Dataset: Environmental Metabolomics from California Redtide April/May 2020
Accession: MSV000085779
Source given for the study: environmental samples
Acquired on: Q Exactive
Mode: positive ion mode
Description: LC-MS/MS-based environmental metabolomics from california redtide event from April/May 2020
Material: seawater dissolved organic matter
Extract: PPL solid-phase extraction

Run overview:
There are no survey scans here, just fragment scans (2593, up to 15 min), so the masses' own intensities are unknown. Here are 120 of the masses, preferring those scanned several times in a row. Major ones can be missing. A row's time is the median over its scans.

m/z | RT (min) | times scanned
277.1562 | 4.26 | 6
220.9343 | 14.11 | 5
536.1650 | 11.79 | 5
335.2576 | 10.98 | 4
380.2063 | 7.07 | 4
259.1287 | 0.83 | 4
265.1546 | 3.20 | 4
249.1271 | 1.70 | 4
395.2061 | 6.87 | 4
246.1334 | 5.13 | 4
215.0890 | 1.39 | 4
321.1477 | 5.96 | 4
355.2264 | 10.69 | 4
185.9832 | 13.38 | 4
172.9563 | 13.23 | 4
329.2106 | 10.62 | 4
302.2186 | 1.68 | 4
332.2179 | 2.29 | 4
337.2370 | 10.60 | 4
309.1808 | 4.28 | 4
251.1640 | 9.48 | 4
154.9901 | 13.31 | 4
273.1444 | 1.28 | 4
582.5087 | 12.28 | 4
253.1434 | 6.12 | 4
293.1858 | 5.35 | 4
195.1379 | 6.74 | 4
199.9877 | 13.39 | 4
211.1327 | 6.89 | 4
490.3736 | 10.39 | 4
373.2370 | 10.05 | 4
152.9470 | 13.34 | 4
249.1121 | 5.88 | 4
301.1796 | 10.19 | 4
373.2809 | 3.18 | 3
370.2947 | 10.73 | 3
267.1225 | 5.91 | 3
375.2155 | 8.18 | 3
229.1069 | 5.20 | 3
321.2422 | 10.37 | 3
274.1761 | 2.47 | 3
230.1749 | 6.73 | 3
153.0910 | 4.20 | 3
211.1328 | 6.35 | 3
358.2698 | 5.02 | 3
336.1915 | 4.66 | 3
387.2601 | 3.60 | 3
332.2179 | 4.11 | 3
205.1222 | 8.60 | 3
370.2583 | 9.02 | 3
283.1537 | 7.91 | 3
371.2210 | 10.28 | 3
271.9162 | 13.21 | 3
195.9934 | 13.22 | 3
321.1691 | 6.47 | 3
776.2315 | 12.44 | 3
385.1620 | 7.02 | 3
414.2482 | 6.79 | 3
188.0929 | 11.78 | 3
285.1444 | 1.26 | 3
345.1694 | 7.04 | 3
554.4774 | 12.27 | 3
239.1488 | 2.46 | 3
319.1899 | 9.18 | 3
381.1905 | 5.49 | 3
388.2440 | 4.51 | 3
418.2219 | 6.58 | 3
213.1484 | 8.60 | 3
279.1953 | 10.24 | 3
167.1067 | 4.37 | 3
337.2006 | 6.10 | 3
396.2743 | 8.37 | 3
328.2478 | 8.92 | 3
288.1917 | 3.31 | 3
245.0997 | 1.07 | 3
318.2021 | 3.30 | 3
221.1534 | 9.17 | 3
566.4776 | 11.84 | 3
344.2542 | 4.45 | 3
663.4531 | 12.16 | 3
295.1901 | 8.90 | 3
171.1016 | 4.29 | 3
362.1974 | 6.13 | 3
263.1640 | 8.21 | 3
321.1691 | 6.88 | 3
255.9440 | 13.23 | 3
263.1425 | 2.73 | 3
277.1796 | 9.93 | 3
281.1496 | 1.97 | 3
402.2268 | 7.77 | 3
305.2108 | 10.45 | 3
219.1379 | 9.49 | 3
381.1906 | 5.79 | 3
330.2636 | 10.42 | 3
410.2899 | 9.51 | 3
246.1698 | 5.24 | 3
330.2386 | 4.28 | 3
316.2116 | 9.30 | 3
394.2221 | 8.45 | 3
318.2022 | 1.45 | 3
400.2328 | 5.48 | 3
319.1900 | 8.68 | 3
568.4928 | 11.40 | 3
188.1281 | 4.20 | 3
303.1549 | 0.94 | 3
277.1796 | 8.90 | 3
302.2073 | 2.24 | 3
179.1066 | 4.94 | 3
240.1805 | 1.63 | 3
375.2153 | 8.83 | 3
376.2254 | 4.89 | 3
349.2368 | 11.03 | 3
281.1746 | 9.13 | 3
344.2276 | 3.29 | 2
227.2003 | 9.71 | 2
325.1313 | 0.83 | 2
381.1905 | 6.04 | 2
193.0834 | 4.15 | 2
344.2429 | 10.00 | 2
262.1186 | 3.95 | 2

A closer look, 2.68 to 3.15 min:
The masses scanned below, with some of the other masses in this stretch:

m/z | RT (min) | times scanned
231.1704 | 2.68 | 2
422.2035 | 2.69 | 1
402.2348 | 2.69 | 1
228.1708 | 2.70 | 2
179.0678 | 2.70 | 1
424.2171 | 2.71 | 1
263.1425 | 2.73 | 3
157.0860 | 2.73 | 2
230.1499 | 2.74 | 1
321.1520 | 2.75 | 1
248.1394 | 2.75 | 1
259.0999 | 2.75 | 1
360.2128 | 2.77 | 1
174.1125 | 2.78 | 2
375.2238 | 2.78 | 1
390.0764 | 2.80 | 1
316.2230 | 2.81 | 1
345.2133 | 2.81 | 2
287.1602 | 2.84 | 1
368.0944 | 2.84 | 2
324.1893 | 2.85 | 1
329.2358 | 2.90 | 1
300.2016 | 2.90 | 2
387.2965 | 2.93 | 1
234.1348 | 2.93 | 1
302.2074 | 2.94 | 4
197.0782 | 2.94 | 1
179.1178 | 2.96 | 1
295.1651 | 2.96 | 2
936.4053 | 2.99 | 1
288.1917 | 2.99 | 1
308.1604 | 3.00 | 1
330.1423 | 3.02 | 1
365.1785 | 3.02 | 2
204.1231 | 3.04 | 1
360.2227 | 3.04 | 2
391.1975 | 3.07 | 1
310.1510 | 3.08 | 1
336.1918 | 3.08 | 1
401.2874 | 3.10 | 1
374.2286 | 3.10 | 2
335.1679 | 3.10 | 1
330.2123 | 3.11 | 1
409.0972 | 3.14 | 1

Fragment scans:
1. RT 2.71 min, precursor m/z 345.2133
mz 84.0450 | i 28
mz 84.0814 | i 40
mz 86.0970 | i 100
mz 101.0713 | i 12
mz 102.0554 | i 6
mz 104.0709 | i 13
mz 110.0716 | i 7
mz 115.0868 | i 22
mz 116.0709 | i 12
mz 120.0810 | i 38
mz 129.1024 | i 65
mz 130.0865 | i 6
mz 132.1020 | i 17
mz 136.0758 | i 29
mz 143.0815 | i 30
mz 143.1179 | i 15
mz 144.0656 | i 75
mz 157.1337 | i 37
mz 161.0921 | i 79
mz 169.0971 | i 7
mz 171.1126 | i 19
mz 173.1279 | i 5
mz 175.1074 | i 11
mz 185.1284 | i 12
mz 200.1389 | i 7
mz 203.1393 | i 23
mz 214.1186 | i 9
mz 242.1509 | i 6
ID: C15H29N4O5+; most likely C15H28N4O5 as [M+H]+. No structure assigned. Confidence 0.93.

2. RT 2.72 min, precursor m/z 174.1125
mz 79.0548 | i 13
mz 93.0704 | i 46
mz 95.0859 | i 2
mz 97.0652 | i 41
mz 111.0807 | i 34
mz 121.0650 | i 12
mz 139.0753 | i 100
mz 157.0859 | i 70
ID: Fragments: 157.0859 C8H13O3+, 139.0753 C8H11O2+. C8H16NO3+; most likely C8H12O3 as [M+NH4]+. No structure assigned. Confidence 0.93.

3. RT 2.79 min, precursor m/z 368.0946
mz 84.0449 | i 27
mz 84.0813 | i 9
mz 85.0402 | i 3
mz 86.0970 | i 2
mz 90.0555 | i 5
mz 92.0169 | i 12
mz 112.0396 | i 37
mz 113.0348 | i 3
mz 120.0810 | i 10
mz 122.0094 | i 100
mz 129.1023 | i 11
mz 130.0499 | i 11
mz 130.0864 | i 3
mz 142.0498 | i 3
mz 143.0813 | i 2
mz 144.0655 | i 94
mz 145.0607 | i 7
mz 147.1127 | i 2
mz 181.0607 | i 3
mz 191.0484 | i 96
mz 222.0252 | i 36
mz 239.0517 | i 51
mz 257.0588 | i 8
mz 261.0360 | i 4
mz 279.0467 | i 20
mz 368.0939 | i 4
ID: Assigned ions: 239.0517 C7H15N2O3S2+, 222.0252 C7H12NO3S2+, 191.0484 C6H11N2O3S+, 144.0655 C6H10NO3+, 112.0396 C5H6NO2+, 84.0449 C4H6NO+. C12H22N3O6S2+; most likely C12H21N3O6S2 as [M+H]+. No structure assigned. Confidence 0.76.

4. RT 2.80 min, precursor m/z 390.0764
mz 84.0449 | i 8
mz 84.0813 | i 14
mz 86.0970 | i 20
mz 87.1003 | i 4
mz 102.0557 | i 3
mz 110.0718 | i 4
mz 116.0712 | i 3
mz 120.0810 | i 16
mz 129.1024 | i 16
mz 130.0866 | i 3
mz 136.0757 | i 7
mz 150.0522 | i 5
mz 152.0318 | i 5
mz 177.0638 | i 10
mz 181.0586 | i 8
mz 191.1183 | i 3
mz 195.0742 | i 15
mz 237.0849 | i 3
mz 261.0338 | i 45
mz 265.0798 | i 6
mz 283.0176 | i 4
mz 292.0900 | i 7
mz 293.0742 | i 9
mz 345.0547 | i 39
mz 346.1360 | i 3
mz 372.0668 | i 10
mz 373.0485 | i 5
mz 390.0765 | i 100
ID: Elutes with scan 3, and the two masses fit one molecule, C12H21N3O6S2, as [M+H]+ there and [M+Na]+ here. That would make the ion C12H21N3NaO6S2+.

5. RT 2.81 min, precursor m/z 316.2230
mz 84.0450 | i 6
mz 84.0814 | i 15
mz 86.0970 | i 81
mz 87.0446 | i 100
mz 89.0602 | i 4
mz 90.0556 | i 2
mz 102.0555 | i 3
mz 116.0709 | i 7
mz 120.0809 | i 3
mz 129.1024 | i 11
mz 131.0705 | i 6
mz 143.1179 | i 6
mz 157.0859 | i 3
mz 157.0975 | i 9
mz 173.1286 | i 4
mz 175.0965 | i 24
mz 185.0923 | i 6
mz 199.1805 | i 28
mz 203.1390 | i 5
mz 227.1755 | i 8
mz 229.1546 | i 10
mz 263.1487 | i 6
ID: C15H30N3O4+; most likely C15H29N3O4 as [M+H]+. No structure assigned. Confidence 0.94.
Possible structures for C15H29N3O4 [M+H]+ (probability): 0.05 Ile-Ala-Ile, CCC(C)C(N)C(=O)NC(C)C(=O)NC(C(=O)O)C(C)CC | 0.04 Ile-Ile-Ala, CCC(C)C(N)C(=O)NC(C(=O)NC(C)C(=O)O)C(C)CC | 0.04 Leu-Ala-Ile, CCC(C)C(NC(=O)C(C)NC(=O)C(N)CC(C)C)C(=O)O | 0.04 Ile-Leu-Ala, CCC(C)C(N)C(=O)NC(CC(C)C)C(=O)NC(C)C(=O)O | 0.83 something else

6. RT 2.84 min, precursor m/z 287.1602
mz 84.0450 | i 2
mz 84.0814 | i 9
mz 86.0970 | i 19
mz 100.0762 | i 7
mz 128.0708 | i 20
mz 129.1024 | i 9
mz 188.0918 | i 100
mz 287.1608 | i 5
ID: Peaks explained: 188.0918 C8H14NO4+, 129.1024 C6H13N2O+, 128.0708 C6H10NO2+, 100.0762 C5H10NO+, 86.0970 C5H12N+, 84.0814 C5H10N+. Ion formula probably C13H23N2O5+. Confidence 0.79.

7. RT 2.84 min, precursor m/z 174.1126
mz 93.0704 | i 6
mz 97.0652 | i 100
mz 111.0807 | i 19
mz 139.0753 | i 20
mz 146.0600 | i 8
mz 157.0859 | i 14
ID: C8H16NO3+; most likely C8H12O3 as [M+NH4]+. No structure assigned. Confidence 0.92.

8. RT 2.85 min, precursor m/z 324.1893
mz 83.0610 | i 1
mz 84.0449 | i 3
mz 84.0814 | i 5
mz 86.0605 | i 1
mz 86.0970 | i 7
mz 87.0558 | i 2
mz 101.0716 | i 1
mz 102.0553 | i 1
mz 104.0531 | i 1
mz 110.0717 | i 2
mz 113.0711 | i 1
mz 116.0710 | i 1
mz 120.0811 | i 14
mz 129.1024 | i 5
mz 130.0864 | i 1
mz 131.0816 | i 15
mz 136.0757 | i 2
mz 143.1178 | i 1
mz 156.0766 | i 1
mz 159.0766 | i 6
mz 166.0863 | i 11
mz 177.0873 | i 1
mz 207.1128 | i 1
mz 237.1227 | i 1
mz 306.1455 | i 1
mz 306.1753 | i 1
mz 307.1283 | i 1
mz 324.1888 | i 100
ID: C14H27N3NaO4+; most likely C14H27N3O4 as [M+Na]+. No structure assigned. This ion alone may not settle the call. Confidence 0.89.

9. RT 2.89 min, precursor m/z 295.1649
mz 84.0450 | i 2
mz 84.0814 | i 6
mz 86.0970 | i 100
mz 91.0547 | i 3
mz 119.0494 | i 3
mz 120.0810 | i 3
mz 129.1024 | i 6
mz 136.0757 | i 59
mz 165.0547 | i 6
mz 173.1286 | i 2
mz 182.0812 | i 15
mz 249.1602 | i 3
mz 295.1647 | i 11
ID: Fragment formulas: 136.0757 C8H10NO+, 86.0970 C5H12N+. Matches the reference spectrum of Ile-Tyr. Formula C15H22N2O4, ion [M+H]+, structure CC(CC)C(N)C(=O)NC(Cc1ccc(O)cc1)C(=O)O. No standard was run, so an isomer is possible. Belongs to Organic acids and derivatives > Carboxylic acids and derivatives.

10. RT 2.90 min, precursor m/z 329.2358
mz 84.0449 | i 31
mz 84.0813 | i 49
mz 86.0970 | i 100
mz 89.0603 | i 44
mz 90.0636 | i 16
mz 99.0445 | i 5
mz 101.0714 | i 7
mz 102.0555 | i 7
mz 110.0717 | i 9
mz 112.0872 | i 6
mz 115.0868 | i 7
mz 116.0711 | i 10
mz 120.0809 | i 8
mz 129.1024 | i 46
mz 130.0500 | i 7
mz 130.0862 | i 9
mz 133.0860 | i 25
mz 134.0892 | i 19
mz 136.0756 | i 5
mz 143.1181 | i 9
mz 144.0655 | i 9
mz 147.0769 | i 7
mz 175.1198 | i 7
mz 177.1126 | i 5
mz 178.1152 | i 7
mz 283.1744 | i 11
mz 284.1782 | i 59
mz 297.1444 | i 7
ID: Ion formula probably C14H34NO7+. Confidence 0.83. Likely class: Organooxygen compounds. What was isolated is the M+1 isotope of that ion.

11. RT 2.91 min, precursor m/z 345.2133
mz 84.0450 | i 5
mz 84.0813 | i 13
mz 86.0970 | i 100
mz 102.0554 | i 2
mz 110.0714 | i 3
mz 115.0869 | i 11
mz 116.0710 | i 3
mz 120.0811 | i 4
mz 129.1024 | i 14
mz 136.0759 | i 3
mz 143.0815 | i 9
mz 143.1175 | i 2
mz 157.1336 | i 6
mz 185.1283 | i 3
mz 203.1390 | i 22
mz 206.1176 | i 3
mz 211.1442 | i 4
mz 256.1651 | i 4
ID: Fragments: 203.1390 C9H19N2O3+, 143.0815 C6H11N2O2+, 129.1024 C6H13N2O+, 115.0869 C5H11N2O+, 86.0970 C5H12N+, 84.0813 C5H10N+. C15H29N4O5+; most likely C15H28N4O5 as [M+H]+. No structure assigned. Confidence 0.91.
Possible structures for C15H28N4O5 [M+H]+ (probability): 0.10 CC(C)CC(N)C(=O)NC(C)C(=O)NC(C)C(=O)NC(C)C(=O)O | 0.90 something else

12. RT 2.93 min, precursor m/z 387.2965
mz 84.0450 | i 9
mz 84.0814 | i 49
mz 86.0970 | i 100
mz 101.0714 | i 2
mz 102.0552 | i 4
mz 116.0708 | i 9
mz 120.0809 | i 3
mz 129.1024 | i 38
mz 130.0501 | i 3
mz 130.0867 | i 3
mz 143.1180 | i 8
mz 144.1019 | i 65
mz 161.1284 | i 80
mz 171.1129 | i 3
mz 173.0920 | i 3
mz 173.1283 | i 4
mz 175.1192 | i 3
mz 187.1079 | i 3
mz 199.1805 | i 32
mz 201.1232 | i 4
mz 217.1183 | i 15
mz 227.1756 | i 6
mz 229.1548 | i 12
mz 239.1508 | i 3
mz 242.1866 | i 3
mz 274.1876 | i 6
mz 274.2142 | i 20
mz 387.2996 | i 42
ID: Level 3: related to the [M+H]+ ion of isoleucylisoleucyllysine, CCC(C)C(N)C(=O)NC(C(=O)NC(CCCCN)C(=O)O)C(C)CC, with +CH2 (+14.0157 Da). Ion C19H39N4O4+, neutral C19H38N4O4. Likely change: one more CH2 (methylated form or homolog). The formula is firmer than the structure.

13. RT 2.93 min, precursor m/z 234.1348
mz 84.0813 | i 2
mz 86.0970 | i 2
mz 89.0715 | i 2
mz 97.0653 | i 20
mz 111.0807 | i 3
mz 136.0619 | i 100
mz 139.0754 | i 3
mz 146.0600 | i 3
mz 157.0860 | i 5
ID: Assigned product ions: 136.0619 C5H6N5+, 97.0653 C6H9O+. Ion formula probably C11H16N5O+. Confidence 0.85. Likely class: Imidazopyrimidines.

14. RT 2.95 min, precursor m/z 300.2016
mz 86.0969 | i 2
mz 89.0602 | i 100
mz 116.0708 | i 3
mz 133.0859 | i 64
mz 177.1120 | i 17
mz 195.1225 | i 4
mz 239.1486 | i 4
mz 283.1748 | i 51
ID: Fragment formulas: 283.1748 C12H27O7+, 195.1225 C8H19O5+, 89.0602 C4H9O2+. C12H26O7, seen as [M+NH4]+; assigned to Hexaethylene glycol, OCCOCCOCCOCCOCCOCCO. Confidence 0.95. Likely class: Organooxygen compounds.
Possible structures for C12H26O7 [M+NH4]+ (probability): 0.95 Hexaethylene glycol, OCCOCCOCCOCCOCCOCCO | 0.05 something else

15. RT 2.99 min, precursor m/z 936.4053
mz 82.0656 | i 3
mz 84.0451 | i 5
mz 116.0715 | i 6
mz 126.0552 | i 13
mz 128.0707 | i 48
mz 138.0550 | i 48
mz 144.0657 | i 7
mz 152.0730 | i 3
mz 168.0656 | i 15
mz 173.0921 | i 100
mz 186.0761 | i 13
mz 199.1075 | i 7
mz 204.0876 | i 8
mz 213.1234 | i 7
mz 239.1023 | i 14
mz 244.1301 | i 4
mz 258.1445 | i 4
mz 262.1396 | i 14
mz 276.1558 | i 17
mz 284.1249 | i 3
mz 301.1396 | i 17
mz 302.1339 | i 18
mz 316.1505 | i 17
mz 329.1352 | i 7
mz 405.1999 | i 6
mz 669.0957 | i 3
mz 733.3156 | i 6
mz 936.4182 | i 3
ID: Assigned ions: 173.0921 C7H13N2O3+, 138.0550 C7H8NO2+, 128.0707 C6H10NO2+. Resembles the [M+H]+ spectrum of (NAG)(anNAM)-AemG (CC(=O)NC1C(OC2C3COC(O3)C(NC(C)=O)C2OC(C)C(=O)NC(C)C(=O)NC(CCC(=O)NC(CCCC(N)C(=O)O)C(=O)NCC(=O)O)C(=O)O)OC(CO)C(O)C1O, m/z 908.3731); the precursor differs by +C2H4. Formula C38H61N7O20, [M+H]+. The link is tentative.

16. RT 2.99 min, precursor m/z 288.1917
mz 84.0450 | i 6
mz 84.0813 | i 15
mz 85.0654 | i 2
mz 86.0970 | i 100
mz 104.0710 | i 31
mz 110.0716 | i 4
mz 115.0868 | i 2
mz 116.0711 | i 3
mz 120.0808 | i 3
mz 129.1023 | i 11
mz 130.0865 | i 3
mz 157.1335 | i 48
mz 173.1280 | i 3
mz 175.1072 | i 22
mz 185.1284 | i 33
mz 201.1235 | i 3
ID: C13H26N3O4+; most likely C13H25N3O4 as [M+H]+. No structure assigned. Confidence 0.98. Likely class: Polypeptides.

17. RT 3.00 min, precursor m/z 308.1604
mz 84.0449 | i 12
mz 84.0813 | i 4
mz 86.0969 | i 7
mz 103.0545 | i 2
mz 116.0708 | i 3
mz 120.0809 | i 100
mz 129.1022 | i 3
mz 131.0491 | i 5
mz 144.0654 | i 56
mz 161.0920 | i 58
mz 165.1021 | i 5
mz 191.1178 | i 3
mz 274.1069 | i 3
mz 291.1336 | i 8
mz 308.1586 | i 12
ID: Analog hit: Phe-Gln | NC(=O)CCC(NC(=O)C(N)Cc1ccccc1)C(=O)O | [M+H]+ | delta +14.0157 | +CH2. Likely C15H21N3O4, observed as [M+H]+. Reads as one more CH2 (methylated form or homolog). The link is tentative.

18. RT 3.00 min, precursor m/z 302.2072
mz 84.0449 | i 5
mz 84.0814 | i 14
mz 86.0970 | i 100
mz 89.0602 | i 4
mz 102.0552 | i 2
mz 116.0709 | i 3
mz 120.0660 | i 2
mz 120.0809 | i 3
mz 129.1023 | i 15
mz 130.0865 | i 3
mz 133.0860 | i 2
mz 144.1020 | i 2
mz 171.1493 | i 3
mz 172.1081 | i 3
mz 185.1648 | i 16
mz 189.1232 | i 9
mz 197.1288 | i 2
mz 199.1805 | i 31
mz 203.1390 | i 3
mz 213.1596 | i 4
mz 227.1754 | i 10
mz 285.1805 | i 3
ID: C14H28N3O4+; most likely C14H27N3O4 as [M+H]+. No structure assigned. Confidence 0.97. Likely class: Polypeptides.

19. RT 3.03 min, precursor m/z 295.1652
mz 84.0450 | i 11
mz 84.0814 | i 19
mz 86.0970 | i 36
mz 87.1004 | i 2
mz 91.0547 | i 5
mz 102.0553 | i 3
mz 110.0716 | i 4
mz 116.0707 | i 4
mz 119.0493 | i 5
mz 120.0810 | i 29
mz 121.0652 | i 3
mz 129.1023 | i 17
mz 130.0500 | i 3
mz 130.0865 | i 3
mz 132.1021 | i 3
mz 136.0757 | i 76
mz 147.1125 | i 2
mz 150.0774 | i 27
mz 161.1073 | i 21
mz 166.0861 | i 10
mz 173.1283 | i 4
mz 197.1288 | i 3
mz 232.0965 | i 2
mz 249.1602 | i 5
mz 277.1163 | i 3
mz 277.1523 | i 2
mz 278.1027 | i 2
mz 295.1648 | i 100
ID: C15H23N2O4+; most likely C15H22N2O4 as [M+H]+. No structure assigned. Confidence 0.91. Likely class: Carboxylic acids and derivatives.
Possible structures for C15H22N2O4 [M+H]+ (probability): 0.19 H-Leu-Tyr-OH, CC(C)CC(N)C(=O)NC(Cc1ccc(O)cc1)C(=O)O | 0.06 Ile-Tyr, CCC(C)C(N)C(=O)NC(Cc1ccc(O)cc1)C(=O)O | 0.75 something else

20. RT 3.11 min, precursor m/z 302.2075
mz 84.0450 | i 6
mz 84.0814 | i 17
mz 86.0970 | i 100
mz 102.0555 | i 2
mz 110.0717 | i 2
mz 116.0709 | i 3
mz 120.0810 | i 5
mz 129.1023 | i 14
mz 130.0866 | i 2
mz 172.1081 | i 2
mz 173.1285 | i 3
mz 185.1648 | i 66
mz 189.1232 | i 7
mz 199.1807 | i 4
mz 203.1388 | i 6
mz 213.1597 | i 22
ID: C14H28N3O4+; most likely C14H27N3O4 as [M+H]+. No structure assigned. Confidence 0.98. Likely class: Polypeptides.

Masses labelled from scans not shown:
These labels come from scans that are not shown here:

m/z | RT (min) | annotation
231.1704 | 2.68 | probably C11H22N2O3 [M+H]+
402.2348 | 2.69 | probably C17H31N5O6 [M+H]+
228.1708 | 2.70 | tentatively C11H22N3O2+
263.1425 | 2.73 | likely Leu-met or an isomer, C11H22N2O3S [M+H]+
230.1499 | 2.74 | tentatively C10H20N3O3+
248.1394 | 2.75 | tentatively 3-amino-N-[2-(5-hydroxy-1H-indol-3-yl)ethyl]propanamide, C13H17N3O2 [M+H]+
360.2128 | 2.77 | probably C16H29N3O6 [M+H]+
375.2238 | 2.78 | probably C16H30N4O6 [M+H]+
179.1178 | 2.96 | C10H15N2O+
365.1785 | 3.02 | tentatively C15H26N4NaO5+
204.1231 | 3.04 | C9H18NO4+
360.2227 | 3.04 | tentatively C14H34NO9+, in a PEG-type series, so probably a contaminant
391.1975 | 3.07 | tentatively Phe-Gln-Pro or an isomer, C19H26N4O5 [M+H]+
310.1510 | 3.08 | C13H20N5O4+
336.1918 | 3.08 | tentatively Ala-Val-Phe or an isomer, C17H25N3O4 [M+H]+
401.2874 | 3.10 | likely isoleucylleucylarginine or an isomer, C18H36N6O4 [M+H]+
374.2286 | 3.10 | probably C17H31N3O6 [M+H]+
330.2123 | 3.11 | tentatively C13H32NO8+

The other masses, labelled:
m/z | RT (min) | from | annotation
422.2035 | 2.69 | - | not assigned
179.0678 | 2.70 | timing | probably [M+Na]+ of the molecule that gives 174.1125 (C8H12O3)
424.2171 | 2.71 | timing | probably [M+Na]+ of the molecule that gives 402.2348 (C17H31N5O6)
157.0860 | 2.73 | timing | probably [M+H]+ of the molecule that gives 174.1125 (C8H12O3)
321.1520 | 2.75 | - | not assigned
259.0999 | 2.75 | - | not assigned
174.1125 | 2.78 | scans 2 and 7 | probably C8H12O3 [M+NH4]+
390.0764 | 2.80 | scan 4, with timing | probably [M+Na]+ of the molecule that gives 368.0944 (C12H21N3O6S2)
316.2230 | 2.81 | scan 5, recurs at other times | probably C15H29N3O4 [M+H]+ (perhaps background, or a peak's tail)
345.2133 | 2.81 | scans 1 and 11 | probably C15H28N4O5 [M+H]+
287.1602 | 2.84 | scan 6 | tentatively C13H23N2O5+
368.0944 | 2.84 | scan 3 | probably C12H21N3O6S2 [M+H]+
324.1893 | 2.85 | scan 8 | probably C14H27N3O4 [M+Na]+
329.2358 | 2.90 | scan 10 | perhaps an isotope peak of C14H34NO7+
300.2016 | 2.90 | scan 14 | Hexaethylene glycol, C12H26O7 [M+NH4]+, usually a lab contaminant
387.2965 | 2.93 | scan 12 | probably C19H38N4O4 [M+H]+
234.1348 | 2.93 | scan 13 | tentatively C11H16N5O+
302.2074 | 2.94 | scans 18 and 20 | probably C14H27N3O4 [M+H]+
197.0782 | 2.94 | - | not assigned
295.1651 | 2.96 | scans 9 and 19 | putatively Ile-Tyr or an isomer, C15H22N2O4 [M+H]+
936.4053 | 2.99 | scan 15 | probably C38H61N7O20 [M+H]+
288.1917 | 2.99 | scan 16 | probably C13H25N3O4 [M+H]+
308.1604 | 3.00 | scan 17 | probably C15H21N3O4 [M+H]+
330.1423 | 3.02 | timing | probably [M+Na]+ of the molecule that gives 308.1604 (C15H21N3O4)
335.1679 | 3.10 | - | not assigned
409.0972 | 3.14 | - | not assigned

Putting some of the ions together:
- At 2.69 min, 2 masses probably come from one molecule, C17H31N5O6: 402.2348 [M+H]+ and 424.2171 [M+Na]+.
- At 2.78 min, 3 masses probably come from one molecule, C8H12O3: 174.1125 [M+NH4]+, 157.0860 [M+H]+ and 179.0678 [M+Na]+.
- At 2.84 min, 2 masses probably come from one molecule, C12H21N3O6S2: 368.0944 [M+H]+ and 390.0764 [M+Na]+.
- At 3.00 min, 2 masses probably come from one molecule, C15H21N3O4: 308.1604 [M+H]+ and 330.1423 [M+Na]+.